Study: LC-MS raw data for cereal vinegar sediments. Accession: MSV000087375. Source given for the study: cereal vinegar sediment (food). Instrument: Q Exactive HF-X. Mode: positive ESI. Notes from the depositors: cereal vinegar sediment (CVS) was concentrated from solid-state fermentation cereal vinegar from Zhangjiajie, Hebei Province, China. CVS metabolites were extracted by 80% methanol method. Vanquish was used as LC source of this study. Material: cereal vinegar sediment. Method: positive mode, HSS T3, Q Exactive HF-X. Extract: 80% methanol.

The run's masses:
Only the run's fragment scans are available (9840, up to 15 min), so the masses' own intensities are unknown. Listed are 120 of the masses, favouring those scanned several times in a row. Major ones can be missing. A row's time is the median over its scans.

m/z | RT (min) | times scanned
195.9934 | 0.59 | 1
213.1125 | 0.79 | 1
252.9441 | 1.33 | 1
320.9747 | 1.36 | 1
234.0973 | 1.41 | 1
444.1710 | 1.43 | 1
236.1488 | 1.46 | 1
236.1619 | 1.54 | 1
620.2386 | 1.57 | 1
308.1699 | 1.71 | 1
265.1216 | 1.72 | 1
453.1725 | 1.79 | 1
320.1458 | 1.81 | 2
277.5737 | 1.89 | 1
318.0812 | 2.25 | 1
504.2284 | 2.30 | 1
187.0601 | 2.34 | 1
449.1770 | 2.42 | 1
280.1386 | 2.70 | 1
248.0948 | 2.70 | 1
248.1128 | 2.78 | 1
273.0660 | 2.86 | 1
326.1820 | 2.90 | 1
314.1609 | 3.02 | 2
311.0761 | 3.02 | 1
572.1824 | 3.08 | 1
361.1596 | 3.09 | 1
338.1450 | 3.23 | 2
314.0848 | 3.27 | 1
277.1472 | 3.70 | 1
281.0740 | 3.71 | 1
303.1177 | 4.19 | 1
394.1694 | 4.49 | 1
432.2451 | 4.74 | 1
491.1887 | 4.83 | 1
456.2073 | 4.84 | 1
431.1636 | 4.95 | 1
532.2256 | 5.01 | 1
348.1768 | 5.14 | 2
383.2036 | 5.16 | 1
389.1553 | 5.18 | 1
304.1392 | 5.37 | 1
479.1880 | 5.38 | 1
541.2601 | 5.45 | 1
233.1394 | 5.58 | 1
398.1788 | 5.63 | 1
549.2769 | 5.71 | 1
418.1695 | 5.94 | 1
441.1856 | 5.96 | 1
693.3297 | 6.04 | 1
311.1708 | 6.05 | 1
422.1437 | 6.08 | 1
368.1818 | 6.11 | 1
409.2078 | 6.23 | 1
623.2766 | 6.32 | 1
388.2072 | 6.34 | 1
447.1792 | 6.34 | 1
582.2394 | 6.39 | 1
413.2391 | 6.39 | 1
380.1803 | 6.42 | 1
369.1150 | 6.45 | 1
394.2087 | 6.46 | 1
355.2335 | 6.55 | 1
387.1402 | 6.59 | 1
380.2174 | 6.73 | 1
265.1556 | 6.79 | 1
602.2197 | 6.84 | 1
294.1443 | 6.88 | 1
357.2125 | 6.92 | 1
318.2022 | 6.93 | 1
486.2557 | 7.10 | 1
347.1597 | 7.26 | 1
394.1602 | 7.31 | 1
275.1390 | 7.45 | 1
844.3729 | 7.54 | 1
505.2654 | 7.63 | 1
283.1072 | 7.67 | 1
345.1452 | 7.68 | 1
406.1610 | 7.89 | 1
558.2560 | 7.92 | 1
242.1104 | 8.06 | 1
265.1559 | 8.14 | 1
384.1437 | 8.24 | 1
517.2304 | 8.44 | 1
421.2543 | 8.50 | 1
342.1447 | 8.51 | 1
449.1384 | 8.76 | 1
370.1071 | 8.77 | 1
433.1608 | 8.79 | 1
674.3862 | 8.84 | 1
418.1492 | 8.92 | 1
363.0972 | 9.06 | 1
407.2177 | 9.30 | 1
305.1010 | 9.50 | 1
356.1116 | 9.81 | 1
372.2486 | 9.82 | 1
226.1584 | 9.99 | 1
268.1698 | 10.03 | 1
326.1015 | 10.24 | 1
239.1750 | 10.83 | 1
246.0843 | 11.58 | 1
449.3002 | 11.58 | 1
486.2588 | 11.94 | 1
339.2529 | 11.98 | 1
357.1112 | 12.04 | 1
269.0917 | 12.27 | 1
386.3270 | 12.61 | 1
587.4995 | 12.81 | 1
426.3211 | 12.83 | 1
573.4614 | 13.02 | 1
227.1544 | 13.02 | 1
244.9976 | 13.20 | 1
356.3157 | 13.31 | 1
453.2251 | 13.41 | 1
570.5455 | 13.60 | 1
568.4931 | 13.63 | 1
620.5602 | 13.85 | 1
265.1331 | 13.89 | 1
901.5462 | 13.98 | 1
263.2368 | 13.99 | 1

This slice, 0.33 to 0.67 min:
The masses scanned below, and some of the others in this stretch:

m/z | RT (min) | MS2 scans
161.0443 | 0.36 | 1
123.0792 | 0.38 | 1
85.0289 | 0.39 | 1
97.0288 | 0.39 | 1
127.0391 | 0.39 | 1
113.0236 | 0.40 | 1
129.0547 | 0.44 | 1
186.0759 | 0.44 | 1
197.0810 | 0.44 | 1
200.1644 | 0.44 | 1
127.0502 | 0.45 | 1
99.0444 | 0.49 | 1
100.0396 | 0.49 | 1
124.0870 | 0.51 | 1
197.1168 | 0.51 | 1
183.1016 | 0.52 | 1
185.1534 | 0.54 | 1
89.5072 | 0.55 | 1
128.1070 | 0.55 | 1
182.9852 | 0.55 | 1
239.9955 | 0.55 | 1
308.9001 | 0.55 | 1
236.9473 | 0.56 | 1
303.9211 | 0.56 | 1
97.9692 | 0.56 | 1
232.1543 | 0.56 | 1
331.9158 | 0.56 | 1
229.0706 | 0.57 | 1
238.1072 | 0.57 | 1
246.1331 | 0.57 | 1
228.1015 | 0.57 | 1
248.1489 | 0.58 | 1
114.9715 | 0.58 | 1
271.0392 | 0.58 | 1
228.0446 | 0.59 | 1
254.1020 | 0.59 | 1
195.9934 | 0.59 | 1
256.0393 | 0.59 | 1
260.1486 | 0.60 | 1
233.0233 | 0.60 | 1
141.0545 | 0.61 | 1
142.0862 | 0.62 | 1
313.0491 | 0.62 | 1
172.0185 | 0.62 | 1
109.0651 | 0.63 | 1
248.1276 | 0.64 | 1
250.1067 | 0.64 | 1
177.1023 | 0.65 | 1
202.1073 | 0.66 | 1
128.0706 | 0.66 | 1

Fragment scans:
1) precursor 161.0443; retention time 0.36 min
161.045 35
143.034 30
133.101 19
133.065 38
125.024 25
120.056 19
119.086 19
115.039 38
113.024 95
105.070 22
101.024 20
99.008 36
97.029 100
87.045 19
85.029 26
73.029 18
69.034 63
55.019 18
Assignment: Ion formula C6H9O5+; adduct and structure open. (p = 1.00).
Fragment ions:
- 55.019 C3H3O+
- 69.034 C4H5O+
- 73.029 C3H5O2+
- 85.029 C4H5O2+
- 87.045 C4H7O2+
- 97.029 C5H5O2+
- 99.008 C4H3O3+
- 101.024 C4H5O3+
- 113.024 C5H5O3+
- 115.039 C5H7O3+
- 125.024 C6H5O3+
- 143.034 C6H7O4+
- 161.045 C6H9O5+ precursor

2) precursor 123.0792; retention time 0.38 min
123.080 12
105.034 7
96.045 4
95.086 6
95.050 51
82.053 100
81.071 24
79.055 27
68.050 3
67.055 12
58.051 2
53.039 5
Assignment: Ion formula C8H11O+; adduct and structure open. (p = 0.92).
Fragment ions:
- 53.039 C4H5+
- 67.055 C5H7+
- 79.055 C6H7+
- 81.071 C6H9+
- 95.050 C6H7O+
- 95.086 C7H11+
- 123.080 C8H11O+ precursor

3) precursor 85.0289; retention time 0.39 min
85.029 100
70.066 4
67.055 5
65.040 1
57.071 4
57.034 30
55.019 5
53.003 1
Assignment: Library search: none. No confident formula. Mass differences fit CO to 57.034, CH2O to 55.019.

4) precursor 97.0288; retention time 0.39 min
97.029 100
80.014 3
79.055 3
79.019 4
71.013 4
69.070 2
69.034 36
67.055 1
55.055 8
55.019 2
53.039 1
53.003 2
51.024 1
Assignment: C5H5O2+; most likely C5H4O2 as [M+H]+. No structure assigned. (p = 0.86).
Fragment ions:
- 53.003 C3HO+
- 55.019 C3H3O+
- 69.034 C4H5O+
- 71.013 C3H3O2+
- 79.019 C5H3O+
- 97.029 C5H5O2+ precursor
Structure candidates for C5H4O2 [M+H]+, most likely first:
- 4-Pyrone, O=c1ccocc1 0.07
- 4-Cyclopentene-1,3-dione, O=C1C=CC(=O)C1 0.04
- 2-Pyrone, O=c1cccco1 0.04
- C#CC(=O)C=CO (in silico) 0.03
- not listed 0.82

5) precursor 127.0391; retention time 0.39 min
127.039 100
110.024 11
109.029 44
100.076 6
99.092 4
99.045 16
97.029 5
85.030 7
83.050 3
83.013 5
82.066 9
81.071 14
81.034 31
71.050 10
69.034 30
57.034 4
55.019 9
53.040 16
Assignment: Ion formula C6H7O3+; adduct and structure open. (p = 1.00).
Fragment ions:
- 53.040 C4H5+
- 55.019 C3H3O+
- 57.034 C3H5O+
- 69.034 C4H5O+
- 71.050 C4H7O+
- 81.034 C5H5O+
- 83.013 C4H3O2+
- 83.050 C5H7O+
- 85.030 C4H5O2+
- 97.029 C5H5O2+
- 99.045 C5H7O2+
- 109.029 C6H5O2+
- 127.039 C6H7O3+ precursor

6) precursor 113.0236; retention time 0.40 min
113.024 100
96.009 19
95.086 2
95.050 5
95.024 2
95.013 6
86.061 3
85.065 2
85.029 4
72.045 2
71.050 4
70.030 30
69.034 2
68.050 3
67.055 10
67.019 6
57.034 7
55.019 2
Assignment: Ion formula C5H5O3+; adduct and structure open. Possibly formed in the source.

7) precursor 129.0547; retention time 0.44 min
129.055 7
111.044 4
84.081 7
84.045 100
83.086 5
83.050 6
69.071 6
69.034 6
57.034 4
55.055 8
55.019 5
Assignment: Ion formula C6H9O3+; adduct and structure open. Much of the strong signal is not assigned to this ion.

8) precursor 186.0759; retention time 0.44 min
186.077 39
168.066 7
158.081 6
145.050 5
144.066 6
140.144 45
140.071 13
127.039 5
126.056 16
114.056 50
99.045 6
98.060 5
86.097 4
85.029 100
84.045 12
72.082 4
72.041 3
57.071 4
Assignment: Ion formula C8H12NO4+; adduct and structure open. (p = 0.99).
Fragment ions:
- 72.082 C4H10N+
- 84.045 C4H6NO+
- 85.029 C4H5O2+
- 86.097 C5H12N+
- 98.060 C5H8NO+
- 99.045 C5H7O2+
- 114.056 C5H8NO2+
- 126.056 C6H8NO2+
- 127.039 C6H7O3+
- 140.071 C7H10NO2+
- 144.066 C6H10NO3+
- 145.050 C6H9O4+
- 158.081 C7H12NO3+
- 168.066 C8H10NO3+
- 186.077 C8H12NO4+ precursor

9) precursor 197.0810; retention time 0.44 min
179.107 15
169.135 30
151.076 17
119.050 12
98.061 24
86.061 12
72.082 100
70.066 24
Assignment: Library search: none. No confident formula. Mass differences fit CH2O2 to 151.076. Small ions: 151.076 C9H11O2+, 86.061 C4H8NO+.

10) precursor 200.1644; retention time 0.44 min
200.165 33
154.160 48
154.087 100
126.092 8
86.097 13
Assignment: Ion formula C11H22NO2+; adduct and structure open.

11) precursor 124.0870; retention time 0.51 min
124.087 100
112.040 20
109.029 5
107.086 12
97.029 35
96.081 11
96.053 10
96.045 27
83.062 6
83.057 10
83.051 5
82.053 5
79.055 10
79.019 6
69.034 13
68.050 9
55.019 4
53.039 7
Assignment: Best ion formula, uncertain: C6H10N3+.

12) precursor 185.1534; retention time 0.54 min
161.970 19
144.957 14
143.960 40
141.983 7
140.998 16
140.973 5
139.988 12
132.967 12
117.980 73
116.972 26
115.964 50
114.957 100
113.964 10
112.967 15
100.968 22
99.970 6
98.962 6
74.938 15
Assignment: Reads as inorganic or metal-containing ion. (p = 0.80)

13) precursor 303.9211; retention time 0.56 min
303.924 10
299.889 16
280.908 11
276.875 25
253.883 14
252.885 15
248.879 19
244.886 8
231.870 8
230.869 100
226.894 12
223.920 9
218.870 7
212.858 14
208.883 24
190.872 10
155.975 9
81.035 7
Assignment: Reads as inorganic or metal-containing ion. (p = 0.80)

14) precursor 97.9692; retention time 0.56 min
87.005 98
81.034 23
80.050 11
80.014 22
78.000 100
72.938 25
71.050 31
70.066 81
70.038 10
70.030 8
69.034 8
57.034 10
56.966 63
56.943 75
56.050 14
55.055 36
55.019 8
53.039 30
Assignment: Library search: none. No confident formula.

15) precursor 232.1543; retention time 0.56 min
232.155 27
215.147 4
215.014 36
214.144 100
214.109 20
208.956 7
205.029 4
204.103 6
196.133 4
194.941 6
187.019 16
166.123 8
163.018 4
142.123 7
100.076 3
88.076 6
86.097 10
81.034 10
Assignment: Best ion formula, uncertain: C11H22NO4+. (p = 0.78).
Fragment ions:
- 81.034 C5H5O+
- 86.097 C5H12N+
- 88.076 C4H10NO+
- 142.123 C8H16NO+
- 166.123 C10H16NO+
- 214.144 C11H20NO3+
- 232.155 C11H22NO4+ precursor

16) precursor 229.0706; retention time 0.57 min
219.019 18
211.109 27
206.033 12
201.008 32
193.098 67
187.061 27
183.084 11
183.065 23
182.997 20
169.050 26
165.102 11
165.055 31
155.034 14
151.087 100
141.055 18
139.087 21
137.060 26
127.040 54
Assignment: Best ion formula, uncertain: C10H13O6+.

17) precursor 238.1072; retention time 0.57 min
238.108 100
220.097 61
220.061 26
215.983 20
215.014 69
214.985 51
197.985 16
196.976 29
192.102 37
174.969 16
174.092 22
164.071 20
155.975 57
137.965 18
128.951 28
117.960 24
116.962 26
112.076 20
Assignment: Best ion formula, uncertain: C12H16NO4+.

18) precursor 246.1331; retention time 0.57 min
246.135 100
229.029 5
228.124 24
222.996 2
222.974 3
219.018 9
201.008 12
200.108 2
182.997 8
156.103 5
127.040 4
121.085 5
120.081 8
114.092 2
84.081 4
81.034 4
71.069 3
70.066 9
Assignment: Best ion formula, uncertain: C11H20NO5+. Another ion of the same compound would help confirm this. (p = 0.53).
Fragment ions:
- 70.066 C4H8N+
- 81.034 C5H5O+
- 84.081 C5H10N+
- 114.092 C6H12NO+
- 120.081 C8H10N+
- 127.040 C6H7O3+
- 156.103 C8H14NO2+
- 228.124 C11H18NO4+
- 246.135 C11H20NO5+ precursor

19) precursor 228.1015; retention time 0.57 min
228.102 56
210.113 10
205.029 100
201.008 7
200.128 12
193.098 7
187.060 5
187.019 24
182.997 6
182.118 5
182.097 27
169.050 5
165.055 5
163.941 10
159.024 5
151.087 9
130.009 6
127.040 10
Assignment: Best ion formula, uncertain: C14H14NO2+. The call may need more than this one scan.

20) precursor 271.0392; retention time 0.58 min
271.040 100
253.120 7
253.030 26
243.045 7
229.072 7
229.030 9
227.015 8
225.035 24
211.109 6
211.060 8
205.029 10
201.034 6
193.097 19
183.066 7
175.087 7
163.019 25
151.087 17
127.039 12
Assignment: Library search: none. Tentative formulas, best first: C11H13ClN2O2P+, score 0.23. Mass differences fit H2O to 253.030, CO to 243.045, C2H2O to 229.030, CH2O2 to 225.035. Small ions: 151.087 C8H11N2O+, 127.039 C6H7O3+.

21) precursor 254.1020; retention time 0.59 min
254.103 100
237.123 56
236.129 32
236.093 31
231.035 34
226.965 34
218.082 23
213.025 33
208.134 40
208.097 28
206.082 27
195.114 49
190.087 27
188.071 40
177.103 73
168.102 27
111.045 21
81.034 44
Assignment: Ion formula C12H16NO5+; adduct and structure open. Another ion of the same compound would help confirm this. (p = 0.97).
Fragment ions:
- 81.034 C5H5O+
- 111.045 C6H7O2+
- 168.102 C9H14NO2+
- 188.071 C11H10NO2+
- 190.087 C11H12NO2+
- 206.082 C11H12NO3+
- 208.097 C11H14NO3+
- 218.082 C12H12NO3+
- 236.093 C12H14NO4+
- 254.103 C12H16NO5+ precursor

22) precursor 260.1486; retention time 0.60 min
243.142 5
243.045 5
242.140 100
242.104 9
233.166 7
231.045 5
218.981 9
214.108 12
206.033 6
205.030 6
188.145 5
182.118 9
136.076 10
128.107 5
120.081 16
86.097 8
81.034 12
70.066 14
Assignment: C12H22NO5+; most likely C12H21NO5 as [M+H]+. No structure assigned. (p = 0.83).
Fragment ions:
- 70.066 C4H8N+
- 81.034 C5H5O+
- 86.097 C5H12N+
- 120.081 C8H10N+
- 128.107 C7H14NO+
- 136.076 C8H10NO+
- 182.118 C10H16NO2+
- 214.108 C10H16NO4+
- 242.140 C12H20NO4+

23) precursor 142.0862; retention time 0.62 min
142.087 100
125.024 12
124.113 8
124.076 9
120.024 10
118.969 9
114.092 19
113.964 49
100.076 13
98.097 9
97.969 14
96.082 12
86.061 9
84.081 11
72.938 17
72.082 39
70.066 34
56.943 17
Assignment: Ion formula C7H12NO2+; adduct and structure open. (p = 0.91).
Fragment ions:
- 70.066 C4H8N+
- 72.082 C4H10N+
- 84.081 C5H10N+
- 86.061 C4H8NO+
- 96.082 C6H10N+
- 98.097 C6H12N+
- 100.076 C5H10NO+
- 114.092 C6H12NO+
- 124.076 C7H10NO+
- 142.087 C7H12NO2+ precursor

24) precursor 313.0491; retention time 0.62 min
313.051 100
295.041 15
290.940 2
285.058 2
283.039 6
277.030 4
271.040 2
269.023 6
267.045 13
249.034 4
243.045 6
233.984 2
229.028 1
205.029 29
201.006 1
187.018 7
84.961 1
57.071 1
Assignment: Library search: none. Tentative formulas, best first: C12H13N2O6S+, score 0.59. Top candidate: [M+H]+ of C12H12N2O6S. If C12H13N2O6S+: fragments: 283.039 C11H11N2O5S+, 277.030 C12H9N2O4S+, 271.040 C10H11N2O5S+, 269.023 C10H9N2O5S+, 267.045 C11H11N2O4S+, 249.034 C11H9N2O3S+, 243.045 C9H11N2O4S+, 229.028 C8H9N2O4S+, 205.029 C6H9N2O4S+, 187.018 C6H7N2O3S+, 57.071 C4H9+. Mass differences fit H2O to 295.041, CH2O to 283.039, CH2O2 to 267.045, CH2O2 + H2O to 249.034.

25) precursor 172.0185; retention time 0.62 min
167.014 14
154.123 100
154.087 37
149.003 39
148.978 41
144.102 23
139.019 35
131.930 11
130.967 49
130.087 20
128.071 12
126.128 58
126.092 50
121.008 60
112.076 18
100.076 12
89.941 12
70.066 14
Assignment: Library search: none. No confident formula.

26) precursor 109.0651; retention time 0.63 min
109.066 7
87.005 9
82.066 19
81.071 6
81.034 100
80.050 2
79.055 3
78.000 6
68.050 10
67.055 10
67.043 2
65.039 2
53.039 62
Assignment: Ion formula C7H9O+; adduct and structure open. (p = 0.99).
Fragment ions:
- 53.039 C4H5+
- 67.055 C5H7+
- 81.034 C5H5O+
- 81.071 C6H9+
- 109.066 C7H9O+ precursor

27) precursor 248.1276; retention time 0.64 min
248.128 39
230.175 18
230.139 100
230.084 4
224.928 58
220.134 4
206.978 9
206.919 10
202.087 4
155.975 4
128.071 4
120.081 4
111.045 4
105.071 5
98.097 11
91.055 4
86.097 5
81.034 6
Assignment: Best ion formula, uncertain: C14H18NO3+. Another ion of the same compound would help confirm this. Much of the strong signal is not assigned to this ion.

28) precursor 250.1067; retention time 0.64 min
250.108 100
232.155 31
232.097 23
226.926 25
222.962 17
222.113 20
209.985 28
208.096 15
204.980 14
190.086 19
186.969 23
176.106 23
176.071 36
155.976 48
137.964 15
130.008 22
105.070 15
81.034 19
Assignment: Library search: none. No confident formula. Mass differences fit H2O to 232.097, CO to 222.113, C2H4O2 to 190.086, C2H2O3 to 176.106. Small ions: 105.070 C8H9+, 81.034 C5H5O+.

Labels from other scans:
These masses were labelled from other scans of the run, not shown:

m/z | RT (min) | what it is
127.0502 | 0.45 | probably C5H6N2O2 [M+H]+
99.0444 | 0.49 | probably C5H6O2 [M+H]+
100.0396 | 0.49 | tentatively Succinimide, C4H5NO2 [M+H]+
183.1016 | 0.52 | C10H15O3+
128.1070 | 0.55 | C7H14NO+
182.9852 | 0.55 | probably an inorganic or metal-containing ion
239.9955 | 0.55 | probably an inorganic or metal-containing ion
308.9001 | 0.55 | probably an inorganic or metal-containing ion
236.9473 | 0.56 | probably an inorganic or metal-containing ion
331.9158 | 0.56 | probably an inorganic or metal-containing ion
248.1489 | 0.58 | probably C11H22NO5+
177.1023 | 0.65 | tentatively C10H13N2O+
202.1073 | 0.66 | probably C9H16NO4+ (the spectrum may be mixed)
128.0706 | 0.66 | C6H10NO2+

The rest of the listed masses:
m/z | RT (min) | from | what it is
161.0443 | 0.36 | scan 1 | C6H9O5+
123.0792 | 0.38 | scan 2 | C8H11O+
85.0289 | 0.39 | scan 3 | no label
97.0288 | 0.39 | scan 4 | probably C5H4O2 [M+H]+
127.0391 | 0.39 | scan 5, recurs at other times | C6H7O3+ (perhaps background, or a peak's tail)
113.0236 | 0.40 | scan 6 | probably C5H5O3+
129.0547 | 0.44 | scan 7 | probably C6H9O3+ (the spectrum may be mixed)
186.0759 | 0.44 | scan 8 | C8H12NO4+
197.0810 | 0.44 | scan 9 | no label
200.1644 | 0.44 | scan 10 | probably C11H22NO2+
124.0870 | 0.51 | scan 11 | tentatively C6H10N3+
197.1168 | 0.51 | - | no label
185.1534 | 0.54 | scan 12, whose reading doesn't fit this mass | no label
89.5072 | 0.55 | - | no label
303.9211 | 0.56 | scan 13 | probably an inorganic or metal-containing ion
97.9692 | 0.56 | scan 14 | no label
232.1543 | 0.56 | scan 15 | tentatively C11H22NO4+
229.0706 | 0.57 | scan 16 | tentatively C10H13O6+
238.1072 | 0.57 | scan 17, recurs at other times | tentatively C12H16NO4+ (perhaps background, or a peak's tail)
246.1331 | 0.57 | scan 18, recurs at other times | tentatively C11H20NO5+ (perhaps background, or a peak's tail)
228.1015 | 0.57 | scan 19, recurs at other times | tentatively C14H14NO2+ (perhaps background, or a peak's tail)
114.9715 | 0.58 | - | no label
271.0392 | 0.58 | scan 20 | no label
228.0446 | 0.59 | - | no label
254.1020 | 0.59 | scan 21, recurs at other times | probably C12H16NO5+ (perhaps background, or a peak's tail)
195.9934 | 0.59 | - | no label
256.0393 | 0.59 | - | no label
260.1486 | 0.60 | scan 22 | probably C12H21NO5 [M+H]+
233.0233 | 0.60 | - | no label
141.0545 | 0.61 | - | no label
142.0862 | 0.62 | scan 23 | C7H12NO2+
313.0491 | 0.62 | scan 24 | no label
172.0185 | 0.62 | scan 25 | no label
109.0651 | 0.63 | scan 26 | C7H9O+
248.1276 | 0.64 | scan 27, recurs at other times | tentatively C14H18NO3+ (the spectrum may be mixed) (perhaps background, or a peak's tail)
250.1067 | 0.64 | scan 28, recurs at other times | no label (perhaps background, or a peak's tail)